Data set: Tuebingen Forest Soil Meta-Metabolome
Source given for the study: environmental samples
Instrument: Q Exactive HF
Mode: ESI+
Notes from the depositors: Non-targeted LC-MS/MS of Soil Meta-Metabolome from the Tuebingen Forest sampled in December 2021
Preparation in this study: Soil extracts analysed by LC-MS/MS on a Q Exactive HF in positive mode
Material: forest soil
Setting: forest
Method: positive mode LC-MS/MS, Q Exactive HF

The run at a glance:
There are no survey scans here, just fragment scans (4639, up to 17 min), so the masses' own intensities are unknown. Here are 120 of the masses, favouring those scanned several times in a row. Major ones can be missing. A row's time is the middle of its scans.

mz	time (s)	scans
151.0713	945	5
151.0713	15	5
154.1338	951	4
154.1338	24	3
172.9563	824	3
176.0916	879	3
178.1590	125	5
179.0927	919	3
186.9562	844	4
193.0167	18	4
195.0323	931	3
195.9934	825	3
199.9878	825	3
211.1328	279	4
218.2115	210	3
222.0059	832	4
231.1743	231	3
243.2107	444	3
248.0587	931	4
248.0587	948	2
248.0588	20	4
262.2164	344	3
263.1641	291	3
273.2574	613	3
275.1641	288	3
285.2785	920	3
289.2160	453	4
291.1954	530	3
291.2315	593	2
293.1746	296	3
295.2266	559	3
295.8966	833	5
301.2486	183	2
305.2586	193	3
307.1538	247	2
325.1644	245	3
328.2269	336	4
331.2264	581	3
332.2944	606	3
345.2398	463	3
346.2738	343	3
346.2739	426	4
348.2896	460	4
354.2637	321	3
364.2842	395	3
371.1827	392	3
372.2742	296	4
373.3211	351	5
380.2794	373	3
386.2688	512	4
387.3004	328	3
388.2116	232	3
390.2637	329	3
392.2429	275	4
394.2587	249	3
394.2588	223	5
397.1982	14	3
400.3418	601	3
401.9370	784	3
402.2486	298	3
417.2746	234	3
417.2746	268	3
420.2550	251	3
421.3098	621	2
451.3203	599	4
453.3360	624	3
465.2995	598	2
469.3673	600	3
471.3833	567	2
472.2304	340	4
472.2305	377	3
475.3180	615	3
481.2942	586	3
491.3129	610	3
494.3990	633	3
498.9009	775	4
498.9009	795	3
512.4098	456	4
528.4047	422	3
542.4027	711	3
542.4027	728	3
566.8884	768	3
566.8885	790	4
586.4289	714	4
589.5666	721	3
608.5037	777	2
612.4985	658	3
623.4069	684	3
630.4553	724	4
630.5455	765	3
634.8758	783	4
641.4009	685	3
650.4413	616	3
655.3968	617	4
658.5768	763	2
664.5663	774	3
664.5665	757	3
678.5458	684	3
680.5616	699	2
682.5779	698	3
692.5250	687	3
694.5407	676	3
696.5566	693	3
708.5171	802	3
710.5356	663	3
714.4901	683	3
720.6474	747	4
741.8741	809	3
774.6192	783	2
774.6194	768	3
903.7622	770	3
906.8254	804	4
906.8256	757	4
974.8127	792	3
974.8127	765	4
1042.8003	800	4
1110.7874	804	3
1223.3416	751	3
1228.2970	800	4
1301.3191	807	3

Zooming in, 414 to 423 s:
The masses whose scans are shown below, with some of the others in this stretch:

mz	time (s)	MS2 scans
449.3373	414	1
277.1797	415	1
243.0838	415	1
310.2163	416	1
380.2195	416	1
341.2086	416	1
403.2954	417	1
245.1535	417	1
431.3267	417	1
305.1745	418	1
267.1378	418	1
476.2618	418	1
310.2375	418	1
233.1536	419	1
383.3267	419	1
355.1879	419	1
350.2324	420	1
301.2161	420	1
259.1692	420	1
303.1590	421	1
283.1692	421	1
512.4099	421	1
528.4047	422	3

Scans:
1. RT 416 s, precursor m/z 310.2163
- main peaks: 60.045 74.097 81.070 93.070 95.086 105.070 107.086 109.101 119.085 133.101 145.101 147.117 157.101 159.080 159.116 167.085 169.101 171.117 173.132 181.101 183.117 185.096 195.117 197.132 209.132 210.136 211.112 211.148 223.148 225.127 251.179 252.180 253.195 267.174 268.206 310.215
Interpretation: Best ion formula, uncertain: C21H28NO+. Confidence 0.79.
Annotated peaks: 60.045 = C2H6NO+; 74.097 = C4H12N+; 81.070 = C6H9+; 93.070 = C7H9+; 95.086 = C7H11+; 105.070 = C8H9+; 107.086 = C8H11+; 109.101 = C8H13+; 119.085 = C9H11+ (C12H17NO lost); 157.101 = C12H13+ (C9H15NO lost); 159.080 = C11H11O+ (C10H17N lost); 167.085 = C13H11+ (C8H17NO lost); 169.101 = C13H13+ (C8H15NO lost); 171.117 = C13H15+ (C8H13NO lost); 181.101 = C14H13+ (C7H15NO lost); 183.117 = C14H15+ (C7H13NO lost); 185.096 = C13H13O+ (C8H15N lost); 195.117 = C15H15+ (C6H13NO lost); 197.132 = C15H17+ (C6H11NO lost); 209.132 = C16H17+ (C5H11NO lost); 211.112 = C15H15O+ (C6H13N lost); 211.148 = C16H19+ (C5H9NO lost); 223.148 = C17H19+ (C4H9NO lost); 225.127 = C16H17O+ (C5H11N lost); 251.179 = C19H23+ (C2H5NO lost); 253.195 = C19H25+ (C2H3NO lost); 267.174 = C19H23O+ (C2H5N lost); 268.206 = C19H26N+ (C2H2O lost); 310.215 = C21H28NO+ (precursor)

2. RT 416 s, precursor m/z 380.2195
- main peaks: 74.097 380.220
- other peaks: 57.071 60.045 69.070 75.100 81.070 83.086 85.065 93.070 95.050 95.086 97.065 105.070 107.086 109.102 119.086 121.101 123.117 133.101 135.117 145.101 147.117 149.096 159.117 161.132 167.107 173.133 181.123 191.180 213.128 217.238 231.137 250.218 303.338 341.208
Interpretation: Best ion formula, uncertain: C22H31NNaO3+. This ion alone may not settle the call. Confidence 0.86.
Annotated peaks: 57.071 = C4H9+; 69.070 = C5H9+; 74.097 = C4H12N+; 81.070 = C6H9+; 83.086 = C6H11+; 95.086 = C7H11+; 105.070 = C8H9+; 107.086 = C8H11+; 109.102 = C8H13+; 119.086 = C9H11+; 167.107 = C10H15O2+; 191.180 = C14H23+ (C8H8NNaO3 lost); 380.220 = C22H31NNaO3+ (precursor)

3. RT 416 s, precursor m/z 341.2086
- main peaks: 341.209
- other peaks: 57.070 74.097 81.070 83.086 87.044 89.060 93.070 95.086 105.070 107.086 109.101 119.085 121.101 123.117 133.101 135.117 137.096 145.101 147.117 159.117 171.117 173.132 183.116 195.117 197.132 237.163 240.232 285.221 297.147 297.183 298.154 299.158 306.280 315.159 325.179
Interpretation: Best ion formula, uncertain: C20H30NaO3+. Confidence 0.69.
Possible structures for C20H30O3 [M+Na]+ (probability): Oxymesterone, CC12CCC(=O)C(O)=C1CCC1C2CCC2(C)C1CCC2(C)O 25%; something else 75%
Annotated peaks: 57.070 = C4H9+; 81.070 = C6H9+; 83.086 = C6H11+; 87.044 = C4H7O2+; 93.070 = C7H9+; 95.086 = C7H11+; 105.070 = C8H9+; 107.086 = C8H11+; 109.101 = C8H13+; 119.085 = C9H11+; 137.096 = C9H13O+; 171.117 = C13H15+ (C7H15NaO3 lost); 197.132 = C15H17+; 237.163 = C18H21+; 297.147 = C17H22NaO3+ (C3H8 lost); 297.183 = C18H26NaO2+ (C2H4O lost); 298.154 = C17H23NaO3+•; 341.209 = C20H30NaO3+ (precursor)

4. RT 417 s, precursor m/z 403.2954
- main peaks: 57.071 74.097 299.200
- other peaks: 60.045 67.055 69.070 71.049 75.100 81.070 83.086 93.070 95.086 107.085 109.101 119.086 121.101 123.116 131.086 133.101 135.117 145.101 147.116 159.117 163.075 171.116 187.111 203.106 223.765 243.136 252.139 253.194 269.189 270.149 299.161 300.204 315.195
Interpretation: Best ion formula, uncertain: C24H39N2O3+. This ion alone may not settle the call. Confidence 0.80.
Annotated peaks: 57.071 = C4H9+; 74.097 = C4H12N+; 299.200 = C20H27O2+ (C4H12N2O lost)

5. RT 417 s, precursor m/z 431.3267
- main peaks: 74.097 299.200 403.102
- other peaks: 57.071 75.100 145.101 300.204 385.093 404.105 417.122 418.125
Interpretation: Low-mass fragments fit 74.097 C4H12N+. Formula candidates: C26H43N2O3+, score 0.43. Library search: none.

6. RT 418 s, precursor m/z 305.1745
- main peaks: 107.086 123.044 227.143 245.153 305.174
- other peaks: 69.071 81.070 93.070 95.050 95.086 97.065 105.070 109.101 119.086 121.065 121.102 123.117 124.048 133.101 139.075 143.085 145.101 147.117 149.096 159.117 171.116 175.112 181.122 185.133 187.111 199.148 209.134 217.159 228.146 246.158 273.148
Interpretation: Composition C18H25O4+; not identified further. Confidence 1.00.
Annotated peaks: 81.070 = C6H9+; 95.086 = C7H11+; 97.065 = C6H9O+; 105.070 = C8H9+; 107.086 = C8H11+ (C10H14O4 lost); 109.101 = C8H13+ (C10H12O4 lost); 119.086 = C9H11+ (C9H14O4 lost); 123.044 = C7H7O2+ (C11H18O2 lost); 139.075 = C8H11O2+ (C10H14O2 lost); 149.096 = C10H13O+ (C8H12O3 lost); 175.112 = C12H15O+ (C6H10O3 lost); 181.122 = C11H17O2+ (C7H8O2 lost); 185.133 = C14H17+ (C4H8O4 lost); 187.111 = C13H15O+ (C5H10O3 lost); 199.148 = C15H19+ (C3H6O4 lost); 217.159 = C15H21O+ (C3H4O3 lost); 227.143 = C16H19O+ (C2H6O3 lost); 245.153 = C16H21O2+ (C2H4O2 lost); 273.148 = C17H21O3+ (CH4O lost); 305.174 = C18H25O4+ (precursor)

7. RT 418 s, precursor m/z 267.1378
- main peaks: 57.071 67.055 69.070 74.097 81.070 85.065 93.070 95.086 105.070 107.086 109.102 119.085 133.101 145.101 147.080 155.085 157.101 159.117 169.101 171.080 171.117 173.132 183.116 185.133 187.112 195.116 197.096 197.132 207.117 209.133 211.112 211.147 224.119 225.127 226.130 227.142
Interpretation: Composition C18H19O2+; not identified further. Confidence 0.98.
Annotated peaks: 57.071 = C4H9+; 67.055 = C5H7+; 69.070 = C5H9+ (C13H10O2 lost); 81.070 = C6H9+ (C12H10O2 lost); 85.065 = C5H9O+ (C13H10O lost); 93.070 = C7H9+ (C11H10O2 lost); 95.086 = C7H11+ (C11H8O2 lost); 105.070 = C8H9+ (C10H10O2 lost); 107.086 = C8H11+ (C10H8O2 lost); 109.102 = C8H13+ (C10H6O2 lost); 119.085 = C9H11+ (C9H8O2 lost); 147.080 = C10H11O+ (C8H8O lost); 155.085 = C12H11+ (C6H8O2 lost); 157.101 = C12H13+ (C6H6O2 lost); 169.101 = C13H13+ (C5H6O2 lost); 171.080 = C12H11O+ (C6H8O lost); 171.117 = C13H15+ (C5H4O2 lost); 185.133 = C14H17+ (C4H2O2 lost); 187.112 = C13H15O+ (C5H4O lost); 195.116 = C15H15+ (C3H4O2 lost); 197.096 = C14H13O+ (C4H6O lost); 197.132 = C15H17+ (C3H2O2 lost); 207.117 = C16H15+ (C2H4O2 lost); 209.133 = C16H17+ (C2H2O2 lost); 211.112 = C15H15O+ (C3H4O lost); 224.119 = C16H16O+•; 225.127 = C16H17O+ (C2H2O lost)

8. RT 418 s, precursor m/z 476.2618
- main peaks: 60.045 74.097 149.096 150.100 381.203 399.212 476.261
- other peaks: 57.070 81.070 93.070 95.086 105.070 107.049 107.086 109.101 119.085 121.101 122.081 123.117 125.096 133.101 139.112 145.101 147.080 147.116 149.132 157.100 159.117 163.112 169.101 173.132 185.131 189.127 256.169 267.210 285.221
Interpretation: Best ion formula, uncertain: C24H39NNaO7+. This ion alone may not settle the call. Confidence 0.61.
Annotated peaks: 57.070 = C4H9+; 60.045 = C2H6NO+; 74.097 = C4H12N+; 81.070 = C6H9+; 93.070 = C7H9+; 95.086 = C7H11+; 105.070 = C8H9+; 107.086 = C8H11+; 109.101 = C8H13+; 119.085 = C9H11+; 122.081 = C4H12NO3+; 149.096 = C10H13O+; 163.112 = C11H15O+; 189.127 = C13H17O+; 267.210 = C20H27+; 476.261 = C24H39NNaO7+ (precursor)

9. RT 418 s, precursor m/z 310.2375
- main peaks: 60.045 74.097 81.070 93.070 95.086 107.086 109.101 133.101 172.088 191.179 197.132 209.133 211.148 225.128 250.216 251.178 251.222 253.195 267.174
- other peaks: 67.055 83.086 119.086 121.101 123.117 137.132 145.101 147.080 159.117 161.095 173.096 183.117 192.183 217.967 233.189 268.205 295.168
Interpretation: Composition C18H32NO3+; not identified further. Confidence 0.97.
Annotated peaks: 60.045 = C2H6NO+; 67.055 = C5H7+; 74.097 = C4H12N+; 81.070 = C6H9+; 83.086 = C6H11+; 93.070 = C7H9+; 95.086 = C7H11+; 107.086 = C8H11+; 109.101 = C8H13+; 119.086 = C9H11+ (C9H21NO3 lost); 137.132 = C10H17+ (C8H15NO3 lost); 147.080 = C10H11O+; 161.095 = C11H13O+; 191.179 = C14H23+ (C4H9NO3 lost); 197.132 = C15H17+; 211.148 = C16H19+; 250.216 = C16H28NO+ (C2H4O2 lost)

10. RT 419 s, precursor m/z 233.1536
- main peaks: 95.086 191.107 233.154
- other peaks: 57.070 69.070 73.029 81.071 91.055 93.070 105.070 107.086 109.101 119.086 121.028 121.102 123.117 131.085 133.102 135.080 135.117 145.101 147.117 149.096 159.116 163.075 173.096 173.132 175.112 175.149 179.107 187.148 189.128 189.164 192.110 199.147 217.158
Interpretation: Composition C15H21O2+; not identified further. Confidence 1.00.
Annotated peaks: 57.070 = C4H9+ (C11H12O2 lost); 69.070 = C5H9+ (C10H12O2 lost); 73.029 = C3H5O2+ (C12H16 lost); 81.071 = C6H9+ (C9H12O2 lost); 91.055 = C7H7+ (C8H14O2 lost); 93.070 = C7H9+ (C8H12O2 lost); 95.086 = C7H11+ (C8H10O2 lost); 105.070 = C8H9+ (C7H12O2 lost); 107.086 = C8H11+ (C7H10O2 lost); 109.101 = C8H13+ (C7H8O2 lost); 119.086 = C9H11+ (C6H10O2 lost); 121.028 = C7H5O2+ (C8H16 lost); 135.080 = C9H11O+ (C6H10O lost); 149.096 = C10H13O+ (C5H8O lost); 163.075 = C10H11O2+ (C5H10 lost); 173.096 = C12H13O+ (C3H8O lost); 175.112 = C12H15O+ (C3H6O lost); 175.149 = C13H19+ (C2H2O2 lost); 179.107 = C11H15O2+ (C4H6 lost); 187.148 = C14H19+ (CH2O2 lost); 189.128 = C13H17O+ (C2H4O lost); 189.164 = C14H21+ (CO2 lost); 191.107 = C12H15O2+ (C3H6 lost); 233.154 = C15H21O2+ (precursor)

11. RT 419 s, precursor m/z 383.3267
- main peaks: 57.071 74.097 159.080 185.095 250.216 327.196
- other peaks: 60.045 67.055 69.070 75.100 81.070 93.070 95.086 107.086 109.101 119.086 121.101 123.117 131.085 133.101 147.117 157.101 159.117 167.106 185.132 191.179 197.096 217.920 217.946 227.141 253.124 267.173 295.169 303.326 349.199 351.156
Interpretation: Low-mass fragments fit 159.080 C11H11O+, 107.086 C8H11+, 81.070 C6H9+, 74.097 C4H12N+. Formula candidates: C22H43N2O3+, score 0.35. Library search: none.

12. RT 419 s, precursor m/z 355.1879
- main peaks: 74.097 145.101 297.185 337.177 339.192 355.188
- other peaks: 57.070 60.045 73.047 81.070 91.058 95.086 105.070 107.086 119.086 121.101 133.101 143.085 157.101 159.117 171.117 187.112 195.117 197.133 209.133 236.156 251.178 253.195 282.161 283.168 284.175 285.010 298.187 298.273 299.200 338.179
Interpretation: Ion C20H28NaO4+, likely [M+Na]+ of C20H28O4; structure open. Confidence 0.94.
Annotated peaks: 57.070 = C4H9+; 81.070 = C6H9+; 95.086 = C7H11+; 105.070 = C8H9+; 107.086 = C8H11+; 119.086 = C9H11+; 143.085 = C11H11+; 157.101 = C12H13+ (C8H15NaO4 lost); 171.117 = C13H15+ (C7H13NaO4 lost); 187.112 = C13H15O+ (C7H13NaO3 lost); 195.117 = C15H15+; 197.133 = C15H17+ (C5H11NaO4 lost); 209.133 = C16H17+; 253.195 = C19H25+ (CH3NaO4 lost); 283.168 = C17H24NaO2+ (C3H4O2 lost); 297.185 = C20H25O2+; 337.177 = C20H26NaO3+ (H2O lost); 355.188 = C20H28NaO4+ (precursor)

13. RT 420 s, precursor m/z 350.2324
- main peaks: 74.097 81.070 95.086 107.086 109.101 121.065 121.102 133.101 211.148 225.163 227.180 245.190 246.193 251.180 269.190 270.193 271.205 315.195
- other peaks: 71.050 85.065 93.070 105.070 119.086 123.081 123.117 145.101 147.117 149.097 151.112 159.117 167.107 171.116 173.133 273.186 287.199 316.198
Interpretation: Appears at about the same time as scan 12, and together they fit one molecule, C20H28O4, as [M+Na]+ there and [M+NH4]+ here. That would make the ion C20H32NO4+.
Annotated peaks: 71.050 = C4H7O+; 81.070 = C6H9+; 85.065 = C5H9O+; 93.070 = C7H9+; 95.086 = C7H11+; 105.070 = C8H9+; 107.086 = C8H11+; 109.101 = C8H13+; 119.086 = C9H11+; 121.065 = C8H9O+; 123.081 = C8H11O+; 149.097 = C10H13O+; 151.112 = C10H15O+ (C10H17NO3 lost); 167.107 = C10H15O2+ (C10H17NO2 lost); 171.116 = C13H15+ (C7H17NO4 lost); 225.163 = C17H21+; 227.180 = C17H23+ (C3H9NO4 lost); 245.190 = C17H25O+ (C3H7NO3 lost); 251.180 = C19H23+; 269.190 = C19H25O+; 273.186 = C18H25O2+ (C2H7NO2 lost)

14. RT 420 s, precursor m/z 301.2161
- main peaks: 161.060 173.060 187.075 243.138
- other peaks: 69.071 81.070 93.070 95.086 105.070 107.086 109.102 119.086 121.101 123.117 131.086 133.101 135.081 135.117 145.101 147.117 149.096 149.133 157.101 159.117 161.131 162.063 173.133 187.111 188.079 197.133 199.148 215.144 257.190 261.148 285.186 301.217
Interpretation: Composition C20H29O2+; not identified further. Confidence 1.00.
Annotated peaks: 81.070 = C6H9+; 95.086 = C7H11+; 105.070 = C8H9+ (C12H20O2 lost); 107.086 = C8H11+ (C12H18O2 lost); 109.102 = C8H13+ (C12H16O2 lost); 161.060 = C10H9O2+ (C10H20 lost); 173.060 = C11H9O2+ (C9H20 lost); 187.075 = C12H11O2+ (C8H18 lost); 243.138 = C16H19O2+ (C4H10 lost); 301.217 = C20H29O2+ (precursor)

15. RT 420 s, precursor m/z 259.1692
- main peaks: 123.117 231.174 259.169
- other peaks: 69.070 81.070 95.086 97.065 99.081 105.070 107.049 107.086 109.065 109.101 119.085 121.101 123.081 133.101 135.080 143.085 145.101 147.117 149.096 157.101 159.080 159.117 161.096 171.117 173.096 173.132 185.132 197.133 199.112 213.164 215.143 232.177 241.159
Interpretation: Composition C17H23O2+; not identified further. Confidence 0.99.
Annotated peaks: 69.070 = C5H9+ (C12H14O2 lost); 81.070 = C6H9+ (C11H14O2 lost); 95.086 = C7H11+ (C10H12O2 lost); 97.065 = C6H9O+ (C11H14O lost); 99.081 = C6H11O+ (C11H12O lost); 105.070 = C8H9+ (C9H14O2 lost); 107.049 = C7H7O+ (C10H16O lost); 107.086 = C8H11+ (C9H12O2 lost); 109.065 = C7H9O+ (C10H14O lost); 109.101 = C8H13+ (C9H10O2 lost); 119.085 = C9H11+ (C8H12O2 lost); 123.081 = C8H11O+ (C9H12O lost); 135.080 = C9H11O+ (C8H12O lost); 143.085 = C11H11+ (C6H12O2 lost); 149.096 = C10H13O+ (C7H10O lost); 157.101 = C12H13+ (C5H10O2 lost); 159.080 = C11H11O+ (C6H12O lost); 161.096 = C11H13O+ (C6H10O lost); 171.117 = C13H15+ (C4H8O2 lost); 173.096 = C12H13O+ (C5H10O lost); 185.132 = C14H17+ (C3H6O2 lost); 197.133 = C15H17+ (C2H6O2 lost); 199.112 = C14H15O+ (C3H8O lost); 213.164 = C16H21+ (CH2O2 lost); 215.143 = C15H19O+ (C2H4O lost); 231.174 = C16H23O+ (CO lost); 241.159 = C17H21O+ (H2O lost); 259.169 = C17H23O2+ (precursor)

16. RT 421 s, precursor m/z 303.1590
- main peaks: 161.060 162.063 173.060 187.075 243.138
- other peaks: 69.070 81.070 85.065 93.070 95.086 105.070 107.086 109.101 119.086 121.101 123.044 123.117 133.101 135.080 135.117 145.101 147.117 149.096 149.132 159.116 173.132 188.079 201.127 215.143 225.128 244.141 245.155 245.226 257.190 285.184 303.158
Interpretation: Ion C18H23O4+, likely [M+H]+ of C18H22O4; structure open. Confidence 0.75.
Possible structures for C18H22O4 [M+H]+ (probability): COC(=O)C1(C)CCCC2(C)c3ccc(O)cc3C(=O)CC12 10%; COC(=O)C1(C)CCCC2(C)c3cc(O)c(O)cc3C=CC12 8%; COC(=O)C1(C)CCCC2(C)c3cc(O)ccc3C(=O)CC12 (in silico) 3%; something else 79%
Annotated peaks: 81.070 = C6H9+; 95.086 = C7H11+; 107.086 = C8H11+ (C10H12O4 lost); 109.101 = C8H13+ (C10H10O4 lost); 161.060 = C10H9O2+ (C8H14O2 lost); 173.060 = C11H9O2+ (C7H14O2 lost); 187.075 = C12H11O2+ (C6H12O2 lost); 243.138 = C16H19O2+ (C2H4O2 lost); 303.158 = C18H23O4+ (precursor)

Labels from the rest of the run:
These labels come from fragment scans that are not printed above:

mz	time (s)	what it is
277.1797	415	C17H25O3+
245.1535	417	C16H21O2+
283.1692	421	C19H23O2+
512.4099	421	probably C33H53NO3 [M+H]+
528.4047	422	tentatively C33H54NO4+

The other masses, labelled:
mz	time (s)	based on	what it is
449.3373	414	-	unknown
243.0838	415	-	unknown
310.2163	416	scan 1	tentatively C21H28NO+
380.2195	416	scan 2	tentatively C22H31NNaO3+
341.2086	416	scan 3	tentatively C20H30NaO3+
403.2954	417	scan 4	tentatively C24H39N2O3+
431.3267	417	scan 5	unknown
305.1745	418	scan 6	C18H25O4+
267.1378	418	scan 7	C18H19O2+
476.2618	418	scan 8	tentatively C24H39NNaO7+
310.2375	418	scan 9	C18H32NO3+
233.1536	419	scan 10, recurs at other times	C15H21O2+ (perhaps background, or a peak's tail)
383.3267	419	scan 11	unknown
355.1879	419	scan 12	probably C20H28O4 [M+Na]+
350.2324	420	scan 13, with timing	probably [M+NH4]+ of the molecule that gives 355.1879 (C20H28O4)
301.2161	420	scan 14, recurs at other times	C20H29O2+ (perhaps background, or a peak's tail)
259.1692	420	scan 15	C17H23O2+
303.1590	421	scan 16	probably C18H22O4 [M+H]+

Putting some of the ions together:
- At 419 s, 2 masses probably come from one molecule, C20H28O4: 355.1879 [M+Na]+ and 350.2324 [M+NH4]+.